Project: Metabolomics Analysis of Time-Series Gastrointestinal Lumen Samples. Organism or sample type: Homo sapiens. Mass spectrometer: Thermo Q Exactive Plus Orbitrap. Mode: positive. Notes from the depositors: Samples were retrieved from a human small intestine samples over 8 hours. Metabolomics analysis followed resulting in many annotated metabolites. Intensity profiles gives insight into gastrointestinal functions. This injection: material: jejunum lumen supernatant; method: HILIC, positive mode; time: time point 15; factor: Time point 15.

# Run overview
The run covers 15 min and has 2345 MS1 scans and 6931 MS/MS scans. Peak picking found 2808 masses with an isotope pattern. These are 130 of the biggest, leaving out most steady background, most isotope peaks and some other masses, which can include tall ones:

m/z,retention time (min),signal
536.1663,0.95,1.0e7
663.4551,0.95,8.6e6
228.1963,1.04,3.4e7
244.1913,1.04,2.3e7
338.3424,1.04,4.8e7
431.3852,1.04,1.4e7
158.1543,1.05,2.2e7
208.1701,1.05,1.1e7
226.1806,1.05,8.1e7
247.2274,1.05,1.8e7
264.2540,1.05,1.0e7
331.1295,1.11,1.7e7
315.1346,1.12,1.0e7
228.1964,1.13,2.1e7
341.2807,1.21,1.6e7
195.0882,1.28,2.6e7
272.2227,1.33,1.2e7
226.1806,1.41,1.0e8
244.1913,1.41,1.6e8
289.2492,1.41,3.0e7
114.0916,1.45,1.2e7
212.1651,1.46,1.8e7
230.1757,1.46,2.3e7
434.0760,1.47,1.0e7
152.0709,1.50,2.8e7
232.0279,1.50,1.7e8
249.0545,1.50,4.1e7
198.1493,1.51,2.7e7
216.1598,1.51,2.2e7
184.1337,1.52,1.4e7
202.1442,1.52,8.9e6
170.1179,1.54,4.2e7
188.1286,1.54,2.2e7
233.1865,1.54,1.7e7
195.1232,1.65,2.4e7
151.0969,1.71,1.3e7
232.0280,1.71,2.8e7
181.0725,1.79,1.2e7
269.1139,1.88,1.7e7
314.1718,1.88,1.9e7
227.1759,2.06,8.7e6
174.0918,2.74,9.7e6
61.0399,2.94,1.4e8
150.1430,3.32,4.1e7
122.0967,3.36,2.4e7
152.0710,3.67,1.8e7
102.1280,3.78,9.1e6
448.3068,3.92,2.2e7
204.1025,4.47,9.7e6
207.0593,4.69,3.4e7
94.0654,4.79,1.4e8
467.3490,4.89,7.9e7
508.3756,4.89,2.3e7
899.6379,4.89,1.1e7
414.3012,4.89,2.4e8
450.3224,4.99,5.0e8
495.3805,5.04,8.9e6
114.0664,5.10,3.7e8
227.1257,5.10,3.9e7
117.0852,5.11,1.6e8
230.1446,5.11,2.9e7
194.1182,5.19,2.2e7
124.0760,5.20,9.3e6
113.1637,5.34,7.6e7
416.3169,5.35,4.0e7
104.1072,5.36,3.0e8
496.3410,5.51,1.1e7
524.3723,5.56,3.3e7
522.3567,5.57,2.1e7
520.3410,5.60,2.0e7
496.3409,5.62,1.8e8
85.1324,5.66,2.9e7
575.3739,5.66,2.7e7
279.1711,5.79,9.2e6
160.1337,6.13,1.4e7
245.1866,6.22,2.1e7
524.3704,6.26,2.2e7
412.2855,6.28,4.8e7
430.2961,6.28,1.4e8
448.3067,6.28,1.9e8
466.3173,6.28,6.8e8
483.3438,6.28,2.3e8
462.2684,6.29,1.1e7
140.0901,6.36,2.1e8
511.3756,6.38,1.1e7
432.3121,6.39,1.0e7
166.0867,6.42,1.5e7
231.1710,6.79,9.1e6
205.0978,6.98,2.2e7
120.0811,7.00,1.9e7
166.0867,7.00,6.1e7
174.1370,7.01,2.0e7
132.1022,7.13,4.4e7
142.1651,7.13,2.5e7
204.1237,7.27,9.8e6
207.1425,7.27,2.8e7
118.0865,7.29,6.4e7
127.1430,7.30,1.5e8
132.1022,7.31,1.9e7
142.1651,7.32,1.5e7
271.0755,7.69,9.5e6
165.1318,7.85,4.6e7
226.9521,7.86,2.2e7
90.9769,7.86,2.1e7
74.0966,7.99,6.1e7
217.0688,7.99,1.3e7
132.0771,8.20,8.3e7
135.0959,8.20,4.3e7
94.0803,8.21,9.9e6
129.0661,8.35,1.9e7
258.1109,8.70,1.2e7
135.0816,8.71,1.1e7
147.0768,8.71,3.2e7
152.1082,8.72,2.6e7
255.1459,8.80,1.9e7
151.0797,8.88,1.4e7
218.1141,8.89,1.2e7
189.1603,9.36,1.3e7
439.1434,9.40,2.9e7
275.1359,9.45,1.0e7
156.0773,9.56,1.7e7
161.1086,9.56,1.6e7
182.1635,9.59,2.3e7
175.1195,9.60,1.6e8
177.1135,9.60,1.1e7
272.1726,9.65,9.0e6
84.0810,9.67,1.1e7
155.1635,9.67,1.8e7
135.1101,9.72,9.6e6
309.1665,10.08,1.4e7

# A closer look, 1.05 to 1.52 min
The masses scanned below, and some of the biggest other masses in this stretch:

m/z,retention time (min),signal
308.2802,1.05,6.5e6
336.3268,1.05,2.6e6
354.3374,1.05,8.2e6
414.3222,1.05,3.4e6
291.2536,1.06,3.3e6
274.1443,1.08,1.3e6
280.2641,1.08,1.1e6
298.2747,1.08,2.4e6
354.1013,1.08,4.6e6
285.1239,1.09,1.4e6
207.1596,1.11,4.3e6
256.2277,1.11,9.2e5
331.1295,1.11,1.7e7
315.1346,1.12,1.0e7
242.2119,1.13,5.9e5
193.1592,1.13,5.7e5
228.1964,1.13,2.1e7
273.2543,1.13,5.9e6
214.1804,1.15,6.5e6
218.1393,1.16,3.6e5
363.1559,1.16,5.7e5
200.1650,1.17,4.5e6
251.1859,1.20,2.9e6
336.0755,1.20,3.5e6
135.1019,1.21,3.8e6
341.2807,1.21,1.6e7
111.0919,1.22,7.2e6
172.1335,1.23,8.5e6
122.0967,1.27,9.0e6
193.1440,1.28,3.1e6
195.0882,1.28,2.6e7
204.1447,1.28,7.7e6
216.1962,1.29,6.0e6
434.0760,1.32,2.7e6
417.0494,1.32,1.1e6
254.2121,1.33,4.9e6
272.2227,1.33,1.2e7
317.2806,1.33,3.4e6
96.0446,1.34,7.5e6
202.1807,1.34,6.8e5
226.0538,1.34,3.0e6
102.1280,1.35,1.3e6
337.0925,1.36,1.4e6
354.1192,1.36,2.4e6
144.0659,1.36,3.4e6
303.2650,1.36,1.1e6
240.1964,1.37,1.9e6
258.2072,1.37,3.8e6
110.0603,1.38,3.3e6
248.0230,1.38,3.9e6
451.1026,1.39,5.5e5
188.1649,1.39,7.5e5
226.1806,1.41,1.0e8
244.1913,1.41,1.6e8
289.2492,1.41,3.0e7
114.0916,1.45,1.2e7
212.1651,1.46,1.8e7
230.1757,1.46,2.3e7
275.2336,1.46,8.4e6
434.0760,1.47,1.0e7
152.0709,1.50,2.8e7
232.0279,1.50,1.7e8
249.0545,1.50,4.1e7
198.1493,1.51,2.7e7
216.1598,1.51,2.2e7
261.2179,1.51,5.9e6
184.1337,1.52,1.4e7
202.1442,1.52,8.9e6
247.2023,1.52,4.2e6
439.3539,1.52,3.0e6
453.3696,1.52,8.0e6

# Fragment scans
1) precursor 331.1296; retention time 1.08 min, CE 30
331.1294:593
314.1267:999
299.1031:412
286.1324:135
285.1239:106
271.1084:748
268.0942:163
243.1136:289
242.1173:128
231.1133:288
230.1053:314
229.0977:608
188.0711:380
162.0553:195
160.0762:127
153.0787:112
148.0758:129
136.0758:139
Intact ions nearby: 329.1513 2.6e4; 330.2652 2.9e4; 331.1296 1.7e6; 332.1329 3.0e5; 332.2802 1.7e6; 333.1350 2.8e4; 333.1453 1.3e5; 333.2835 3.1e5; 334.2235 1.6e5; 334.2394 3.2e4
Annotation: Assigned ions: 271.1084 C15H15N2O3+, 229.0977 C13H13N2O2+. Ion C17H19N2O5+, likely [M+H]+ of C17H18N2O5; structure open.

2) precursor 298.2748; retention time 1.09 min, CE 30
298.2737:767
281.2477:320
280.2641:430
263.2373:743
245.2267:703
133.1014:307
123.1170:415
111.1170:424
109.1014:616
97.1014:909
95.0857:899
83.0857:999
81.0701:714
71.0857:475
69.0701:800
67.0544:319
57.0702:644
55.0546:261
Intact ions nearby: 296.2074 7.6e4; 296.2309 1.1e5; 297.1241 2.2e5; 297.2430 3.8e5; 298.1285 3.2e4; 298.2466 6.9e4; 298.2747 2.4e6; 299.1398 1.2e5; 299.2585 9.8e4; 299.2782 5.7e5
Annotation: The ion is C18H36NO2+.

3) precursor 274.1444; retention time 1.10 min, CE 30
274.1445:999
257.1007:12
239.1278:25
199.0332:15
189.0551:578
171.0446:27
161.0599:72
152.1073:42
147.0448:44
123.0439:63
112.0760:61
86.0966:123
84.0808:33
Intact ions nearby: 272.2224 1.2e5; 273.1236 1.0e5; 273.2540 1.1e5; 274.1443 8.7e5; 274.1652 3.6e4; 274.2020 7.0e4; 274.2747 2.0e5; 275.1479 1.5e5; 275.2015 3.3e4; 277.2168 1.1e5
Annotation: Peaks explained: 189.0551 C11H9O3+, 161.0599 C10H9O2+, 147.0448 C9H7O2+, 123.0439 C7H7O2+, 112.0760 C6H10NO+, 86.0966 C5H12N+. The ion is C16H20NO3+.

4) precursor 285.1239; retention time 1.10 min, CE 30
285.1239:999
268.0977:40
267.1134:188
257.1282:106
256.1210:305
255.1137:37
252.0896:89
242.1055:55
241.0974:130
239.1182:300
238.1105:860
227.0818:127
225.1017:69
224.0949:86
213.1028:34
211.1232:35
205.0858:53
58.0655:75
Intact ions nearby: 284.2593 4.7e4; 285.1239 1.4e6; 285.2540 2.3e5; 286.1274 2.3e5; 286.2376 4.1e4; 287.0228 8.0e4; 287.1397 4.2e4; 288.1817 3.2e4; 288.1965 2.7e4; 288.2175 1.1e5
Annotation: Comes out with scan 1, whose fragments include this mass, so it may be a piece formed before the scan. Going by this scan only: Peaks explained: 267.1134 C16H15N2O2+, 241.0974 C14H13N2O2+, 239.1182 C15H15N2O+. Ion C16H17N2O3+, likely [M+H]+ of C16H16N2O3; structure open.

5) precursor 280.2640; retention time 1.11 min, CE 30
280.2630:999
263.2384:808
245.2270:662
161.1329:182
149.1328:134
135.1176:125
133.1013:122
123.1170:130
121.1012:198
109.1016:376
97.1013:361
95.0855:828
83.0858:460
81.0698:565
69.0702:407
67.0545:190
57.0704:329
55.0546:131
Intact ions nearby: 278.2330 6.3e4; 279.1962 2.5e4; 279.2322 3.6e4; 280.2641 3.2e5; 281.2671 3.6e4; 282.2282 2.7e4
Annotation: Comes out with scan 2, whose fragments include this mass, so it may be a piece formed before the scan. Going by this scan only: Fragments: 263.2384 C18H31O+, 245.2270 C18H29+, 95.0855 C7H11+, 81.0698 C6H9+. The ion is C18H34NO+. Class: Fatty Acyls.

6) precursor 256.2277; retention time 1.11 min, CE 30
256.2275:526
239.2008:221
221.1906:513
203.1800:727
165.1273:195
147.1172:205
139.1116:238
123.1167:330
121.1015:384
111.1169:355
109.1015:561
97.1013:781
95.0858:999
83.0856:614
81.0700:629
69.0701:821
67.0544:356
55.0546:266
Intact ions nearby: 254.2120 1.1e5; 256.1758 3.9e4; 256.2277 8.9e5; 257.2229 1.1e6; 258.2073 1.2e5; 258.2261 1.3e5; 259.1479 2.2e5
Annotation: Assigned product ions: 97.1013 C7H13+, 95.0858 C7H11+, 69.0701 C5H9+. The ion is C15H30NO2+.

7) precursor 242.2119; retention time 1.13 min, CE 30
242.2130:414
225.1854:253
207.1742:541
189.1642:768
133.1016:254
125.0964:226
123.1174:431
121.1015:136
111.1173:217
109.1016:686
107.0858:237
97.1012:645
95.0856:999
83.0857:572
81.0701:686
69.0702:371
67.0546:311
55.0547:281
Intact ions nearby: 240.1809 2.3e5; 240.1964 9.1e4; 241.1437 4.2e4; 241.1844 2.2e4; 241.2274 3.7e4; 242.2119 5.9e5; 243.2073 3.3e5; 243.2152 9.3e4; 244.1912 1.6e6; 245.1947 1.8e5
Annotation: Peaks explained: 189.1642 C14H21+, 109.1016 C8H13+, 95.0856 C7H11+, 81.0701 C6H9+. The ion is C14H28NO2+.

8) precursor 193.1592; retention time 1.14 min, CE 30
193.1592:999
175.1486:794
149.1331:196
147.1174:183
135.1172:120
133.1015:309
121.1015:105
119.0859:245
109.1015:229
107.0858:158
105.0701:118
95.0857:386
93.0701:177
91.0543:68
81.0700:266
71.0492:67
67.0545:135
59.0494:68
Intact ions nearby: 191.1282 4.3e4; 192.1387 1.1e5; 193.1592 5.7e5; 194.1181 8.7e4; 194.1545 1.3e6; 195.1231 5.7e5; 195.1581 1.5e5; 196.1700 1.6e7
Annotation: Fragments: 175.1486 C13H19+, 95.0857 C7H11+. The ion is C13H21O+. Possibly formed in the source.

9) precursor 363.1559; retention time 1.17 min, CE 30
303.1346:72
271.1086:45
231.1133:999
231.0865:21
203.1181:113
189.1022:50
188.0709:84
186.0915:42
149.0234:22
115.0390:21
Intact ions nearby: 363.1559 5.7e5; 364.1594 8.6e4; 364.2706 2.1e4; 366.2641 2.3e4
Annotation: Fragment formulas: 303.1346 C16H19N2O4+, 231.1133 C13H15N2O2+, 203.1181 C12H15N2O+, 188.0709 C11H10NO2+. Ion C18H23N2O6+, likely [M+H]+ of C18H22N2O6; structure open.

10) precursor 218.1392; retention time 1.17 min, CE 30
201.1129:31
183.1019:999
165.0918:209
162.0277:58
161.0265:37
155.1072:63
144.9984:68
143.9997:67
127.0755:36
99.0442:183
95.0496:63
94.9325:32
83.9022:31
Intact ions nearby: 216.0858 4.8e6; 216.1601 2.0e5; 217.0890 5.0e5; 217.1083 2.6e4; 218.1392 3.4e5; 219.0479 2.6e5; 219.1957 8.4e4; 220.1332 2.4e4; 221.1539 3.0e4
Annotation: The ion is C10H20NO4+.

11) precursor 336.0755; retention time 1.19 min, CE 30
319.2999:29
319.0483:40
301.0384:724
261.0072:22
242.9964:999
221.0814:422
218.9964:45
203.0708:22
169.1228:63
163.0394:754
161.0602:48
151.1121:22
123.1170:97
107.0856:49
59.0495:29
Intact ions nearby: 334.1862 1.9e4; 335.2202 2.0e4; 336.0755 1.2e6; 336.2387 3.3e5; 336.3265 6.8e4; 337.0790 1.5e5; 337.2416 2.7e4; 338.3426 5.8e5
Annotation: Assigned product ions: 301.0384 C12H13O7S+, 242.9964 C9H7O6S+, 163.0394 C9H7O3+. Ion C12H18NO8S+, likely [M+NH4]+ of C12H14O8S; structure open.

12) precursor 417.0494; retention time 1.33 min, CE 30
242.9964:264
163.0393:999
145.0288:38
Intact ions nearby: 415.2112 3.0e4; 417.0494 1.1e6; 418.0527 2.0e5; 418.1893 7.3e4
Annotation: Assigned ions: 242.9964 C9H7O6S+, 163.0393 C9H7O3+. The ion is C16H17O11S+.

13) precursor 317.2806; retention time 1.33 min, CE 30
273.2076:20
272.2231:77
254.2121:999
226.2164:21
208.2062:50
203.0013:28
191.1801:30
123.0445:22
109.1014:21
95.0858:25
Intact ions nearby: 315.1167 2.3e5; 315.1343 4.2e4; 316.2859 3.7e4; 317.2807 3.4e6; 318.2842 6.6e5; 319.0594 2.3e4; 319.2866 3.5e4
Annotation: Fragments: 272.2231 C15H30NO3+, 254.2121 C15H28NO2+, 208.2062 C14H26N+. The ion is C17H37N2O3+.

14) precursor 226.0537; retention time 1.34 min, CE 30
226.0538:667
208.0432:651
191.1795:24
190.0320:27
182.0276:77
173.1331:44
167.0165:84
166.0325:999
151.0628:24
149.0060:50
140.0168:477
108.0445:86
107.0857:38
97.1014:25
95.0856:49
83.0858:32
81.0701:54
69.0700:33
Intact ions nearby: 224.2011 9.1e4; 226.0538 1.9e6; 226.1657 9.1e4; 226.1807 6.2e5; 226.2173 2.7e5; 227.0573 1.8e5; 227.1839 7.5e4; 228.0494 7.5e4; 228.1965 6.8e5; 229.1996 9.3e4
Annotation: Assigned product ions: 208.0432 C10H10NO2S+, 166.0325 C8H8NOS+, 140.0168 C6H6NOS+. The ion is C10H12NO3S+.

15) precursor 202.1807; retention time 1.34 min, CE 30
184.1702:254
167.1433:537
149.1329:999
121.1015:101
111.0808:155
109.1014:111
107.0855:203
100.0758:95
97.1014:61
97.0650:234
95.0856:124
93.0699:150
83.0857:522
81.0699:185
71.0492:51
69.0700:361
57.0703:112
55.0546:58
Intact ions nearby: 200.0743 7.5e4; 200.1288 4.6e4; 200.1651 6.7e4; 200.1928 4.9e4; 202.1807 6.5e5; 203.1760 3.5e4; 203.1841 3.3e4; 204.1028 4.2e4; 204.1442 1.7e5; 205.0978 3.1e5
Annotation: Assigned product ions: 167.1433 C11H19O+, 149.1329 C11H17+, 83.0857 C6H11+, 69.0700 C5H9+. The ion is C11H24NO2+.

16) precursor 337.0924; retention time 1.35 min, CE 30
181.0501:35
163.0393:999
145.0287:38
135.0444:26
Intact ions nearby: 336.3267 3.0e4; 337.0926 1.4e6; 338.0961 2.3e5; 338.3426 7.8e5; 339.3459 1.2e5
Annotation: The ion is C16H17O8+. Class: Cinnamic acids and derivatives.

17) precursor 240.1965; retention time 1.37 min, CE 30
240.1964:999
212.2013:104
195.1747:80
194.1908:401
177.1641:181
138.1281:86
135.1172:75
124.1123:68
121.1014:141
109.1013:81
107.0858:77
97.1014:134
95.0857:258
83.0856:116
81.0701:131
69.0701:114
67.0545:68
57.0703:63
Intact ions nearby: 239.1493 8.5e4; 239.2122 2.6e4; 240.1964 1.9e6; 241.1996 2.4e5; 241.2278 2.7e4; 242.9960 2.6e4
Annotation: Assigned product ions: 194.1908 C13H24N+, 177.1641 C13H21+, 95.0857 C7H11+. The ion is C14H26NO2+.

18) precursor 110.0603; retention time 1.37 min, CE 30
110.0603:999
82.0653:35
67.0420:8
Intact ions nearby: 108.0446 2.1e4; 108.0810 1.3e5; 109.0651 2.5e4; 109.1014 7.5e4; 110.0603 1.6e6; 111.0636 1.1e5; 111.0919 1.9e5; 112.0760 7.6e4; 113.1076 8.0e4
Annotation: The ion is C6H8NO+. Possibly formed in the source.

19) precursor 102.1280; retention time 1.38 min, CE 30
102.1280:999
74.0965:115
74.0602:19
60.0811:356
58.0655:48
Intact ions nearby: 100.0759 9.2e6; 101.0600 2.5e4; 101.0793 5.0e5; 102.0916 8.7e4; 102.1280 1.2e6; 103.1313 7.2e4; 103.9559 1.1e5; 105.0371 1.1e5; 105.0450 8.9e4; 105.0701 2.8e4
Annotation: Assigned product ions: 74.0965 C4H12N+, 60.0811 C3H10N+, 58.0655 C3H8N+. The ion is C6H16N+. Class: Organonitrogen compounds.

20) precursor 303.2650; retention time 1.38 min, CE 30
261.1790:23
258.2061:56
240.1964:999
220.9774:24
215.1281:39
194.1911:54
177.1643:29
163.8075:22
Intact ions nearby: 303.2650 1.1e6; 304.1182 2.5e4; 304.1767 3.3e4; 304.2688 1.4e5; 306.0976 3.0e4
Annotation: The ion is C16H35N2O3+. Another ion of the same compound would help confirm this.

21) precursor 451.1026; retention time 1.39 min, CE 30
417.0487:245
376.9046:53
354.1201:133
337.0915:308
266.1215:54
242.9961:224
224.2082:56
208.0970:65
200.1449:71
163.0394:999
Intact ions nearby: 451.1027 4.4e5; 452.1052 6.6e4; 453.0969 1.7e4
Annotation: The ion is C16H23N2O11S+. Another ion of the same compound would help confirm this.

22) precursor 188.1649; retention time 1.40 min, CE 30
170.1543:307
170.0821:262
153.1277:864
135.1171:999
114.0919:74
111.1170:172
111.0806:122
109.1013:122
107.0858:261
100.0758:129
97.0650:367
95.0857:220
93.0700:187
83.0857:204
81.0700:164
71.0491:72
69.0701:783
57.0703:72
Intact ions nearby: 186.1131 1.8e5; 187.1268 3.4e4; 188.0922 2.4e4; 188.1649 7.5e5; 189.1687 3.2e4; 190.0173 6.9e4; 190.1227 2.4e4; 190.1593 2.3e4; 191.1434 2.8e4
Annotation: Assigned product ions: 153.1277 C10H17O+, 135.1171 C10H15+, 97.0650 C6H9O+, 69.0701 C5H9+. Ion C10H22NO2+, likely [M+H]+ of C10H21NO2; structure open.

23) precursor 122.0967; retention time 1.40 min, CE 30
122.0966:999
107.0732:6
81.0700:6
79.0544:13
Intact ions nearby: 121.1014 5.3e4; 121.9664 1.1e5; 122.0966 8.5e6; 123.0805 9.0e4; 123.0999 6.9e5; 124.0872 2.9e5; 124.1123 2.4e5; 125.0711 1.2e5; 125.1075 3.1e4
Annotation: Fragment formulas: 81.0700 C6H9+, 79.0544 C6H7+. The ion is C8H12N+.

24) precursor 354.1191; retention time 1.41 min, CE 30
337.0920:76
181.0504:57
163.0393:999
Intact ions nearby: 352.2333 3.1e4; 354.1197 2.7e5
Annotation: Peaks explained: 337.0920 C16H17O8+, 181.0504 C9H9O4+, 163.0393 C9H7O3+. Ion C16H20NO8+, likely [M+NH4]+ of C16H16O8; structure open. Class: Cinnamic acids and derivatives.

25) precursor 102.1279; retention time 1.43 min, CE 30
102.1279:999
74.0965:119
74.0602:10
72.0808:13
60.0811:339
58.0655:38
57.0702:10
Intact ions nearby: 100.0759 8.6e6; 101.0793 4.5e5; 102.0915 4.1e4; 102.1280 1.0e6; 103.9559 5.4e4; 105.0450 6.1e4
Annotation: Assigned product ions: 74.0965 C4H12N+, 60.0811 C3H10N+, 58.0655 C3H8N+. The ion is C6H16N+. Class: Organonitrogen compounds.

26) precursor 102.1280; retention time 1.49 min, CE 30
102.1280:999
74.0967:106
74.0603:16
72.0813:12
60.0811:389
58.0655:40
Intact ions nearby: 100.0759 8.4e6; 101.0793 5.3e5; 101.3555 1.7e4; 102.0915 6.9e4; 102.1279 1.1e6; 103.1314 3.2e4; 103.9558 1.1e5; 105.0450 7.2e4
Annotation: Fragments: 74.0967 C4H12N+, 60.0811 C3H10N+, 58.0655 C3H8N+. The ion is C6H16N+. Class: Organonitrogen compounds.

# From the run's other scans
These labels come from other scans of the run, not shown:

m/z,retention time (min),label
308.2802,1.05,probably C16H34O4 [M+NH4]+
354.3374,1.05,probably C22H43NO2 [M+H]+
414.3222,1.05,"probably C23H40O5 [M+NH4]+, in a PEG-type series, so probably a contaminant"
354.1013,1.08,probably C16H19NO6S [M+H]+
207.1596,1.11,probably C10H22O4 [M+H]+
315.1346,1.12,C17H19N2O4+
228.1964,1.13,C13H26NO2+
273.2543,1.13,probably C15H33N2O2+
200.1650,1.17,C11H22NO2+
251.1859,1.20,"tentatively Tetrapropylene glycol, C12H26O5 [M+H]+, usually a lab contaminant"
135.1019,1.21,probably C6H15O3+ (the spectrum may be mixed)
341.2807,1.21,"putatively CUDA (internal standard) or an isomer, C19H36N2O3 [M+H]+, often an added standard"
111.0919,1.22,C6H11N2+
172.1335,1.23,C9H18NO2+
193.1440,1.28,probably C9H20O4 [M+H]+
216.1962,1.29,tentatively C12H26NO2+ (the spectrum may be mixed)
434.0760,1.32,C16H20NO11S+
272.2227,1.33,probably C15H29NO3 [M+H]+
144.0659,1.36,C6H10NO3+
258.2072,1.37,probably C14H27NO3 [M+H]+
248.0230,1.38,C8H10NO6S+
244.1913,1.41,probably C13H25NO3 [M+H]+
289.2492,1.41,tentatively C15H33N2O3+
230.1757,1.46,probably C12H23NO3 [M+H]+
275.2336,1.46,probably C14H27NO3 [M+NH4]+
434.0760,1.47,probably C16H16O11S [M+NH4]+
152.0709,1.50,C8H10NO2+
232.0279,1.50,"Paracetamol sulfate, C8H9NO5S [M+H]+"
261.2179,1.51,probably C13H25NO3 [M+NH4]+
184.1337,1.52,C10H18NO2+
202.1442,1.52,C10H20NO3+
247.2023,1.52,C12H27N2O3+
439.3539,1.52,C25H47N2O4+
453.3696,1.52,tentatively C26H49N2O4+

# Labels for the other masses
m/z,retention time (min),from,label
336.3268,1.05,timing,probably [M+H-H2O]+ of the molecule that gives 354.3374 (C22H43NO2)
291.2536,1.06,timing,probably [M+H]+ of the molecule that gives 308.2802 (C16H34O4)
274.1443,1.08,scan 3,C16H20NO3+
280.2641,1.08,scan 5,C18H34NO+
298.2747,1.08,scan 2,C18H36NO2+
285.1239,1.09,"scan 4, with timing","C16H17N2O3+, probably an in-source fragment of the molecule that gives 331.1295 (C17H18N2O5)"
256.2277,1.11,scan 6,C15H30NO2+
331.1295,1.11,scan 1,probably C17H18N2O5 [M+H]+
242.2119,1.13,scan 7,C14H28NO2+
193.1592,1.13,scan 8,C13H21O+
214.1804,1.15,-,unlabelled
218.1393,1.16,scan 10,C10H20NO4+
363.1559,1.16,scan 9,probably C18H22N2O6 [M+H]+
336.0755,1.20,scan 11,probably C12H14O8S [M+NH4]+
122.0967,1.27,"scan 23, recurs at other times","C8H12N+ (perhaps background, or a peak's tail)"
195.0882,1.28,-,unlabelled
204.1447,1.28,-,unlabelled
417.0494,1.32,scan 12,C16H17O11S+
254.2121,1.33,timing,probably [M+H-H2O]+ of the molecule that gives 272.2227 (C15H29NO3)
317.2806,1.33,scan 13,C17H37N2O3+
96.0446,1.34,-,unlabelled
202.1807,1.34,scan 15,C11H24NO2+
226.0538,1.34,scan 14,C10H12NO3S+
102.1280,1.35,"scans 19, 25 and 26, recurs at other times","C6H16N+ (perhaps background, or a peak's tail)"
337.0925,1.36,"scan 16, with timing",probably [M+H]+ of the molecule that gives 354.1192 (C16H16O8)
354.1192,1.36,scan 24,probably C16H16O8 [M+NH4]+
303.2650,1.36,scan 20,probably C16H35N2O3+
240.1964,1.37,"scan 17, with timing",probably [M+H-H2O]+ of the molecule that gives 258.2072 (C14H27NO3)
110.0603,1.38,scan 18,C6H8NO+
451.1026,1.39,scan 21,probably C16H23N2O11S+
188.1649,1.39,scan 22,probably C10H21NO2 [M+H]+
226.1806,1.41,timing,probably [M+H-H2O]+ of the molecule that gives 244.1913 (C13H25NO3)
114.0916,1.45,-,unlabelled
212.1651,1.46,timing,probably [M+H-H2O]+ of the molecule that gives 230.1757 (C12H23NO3)
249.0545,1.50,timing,probably [M+NH4]+ of the molecule that gives 232.0279 (Paracetamol sulfate)
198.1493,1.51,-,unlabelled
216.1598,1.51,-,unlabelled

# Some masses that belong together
- At 1.05 min, 2 masses probably come from one molecule, C22H43NO2: 354.3374 [M+H]+ and 336.3268 [M+H-H2O]+.
- At 1.05 min, 2 masses probably come from one molecule, C16H34O4: 308.2802 [M+NH4]+ and 291.2536 [M+H]+.
- At 1.11 min, 2 masses probably come from one molecule, C17H18N2O5: 331.1295 [M+H]+ and 285.1239 fragment.
- At 1.33 min, 2 masses probably come from one molecule, C15H29NO3: 272.2227 [M+H]+ and 254.2121 [M+H-H2O]+.
- At 1.36 min, 2 masses probably come from one molecule, C16H16O8: 354.1192 [M+NH4]+ and 337.0925 [M+H]+.
- At 1.37 min, 2 masses probably come from one molecule, C14H27NO3: 258.2072 [M+H]+ and 240.1964 [M+H-H2O]+.
- At 1.41 min, 2 masses probably come from one molecule, C13H25NO3: 244.1913 [M+H]+ and 226.1806 [M+H-H2O]+.
- At 1.46 min, 2 masses probably come from one molecule, C12H23NO3: 230.1757 [M+H]+ and 212.1651 [M+H-H2O]+.
- At 1.50 min, 2 masses probably come from one molecule, Paracetamol sulfate (C8H9NO5S): 232.0279 [M+H]+ and 249.0545 [M+NH4]+.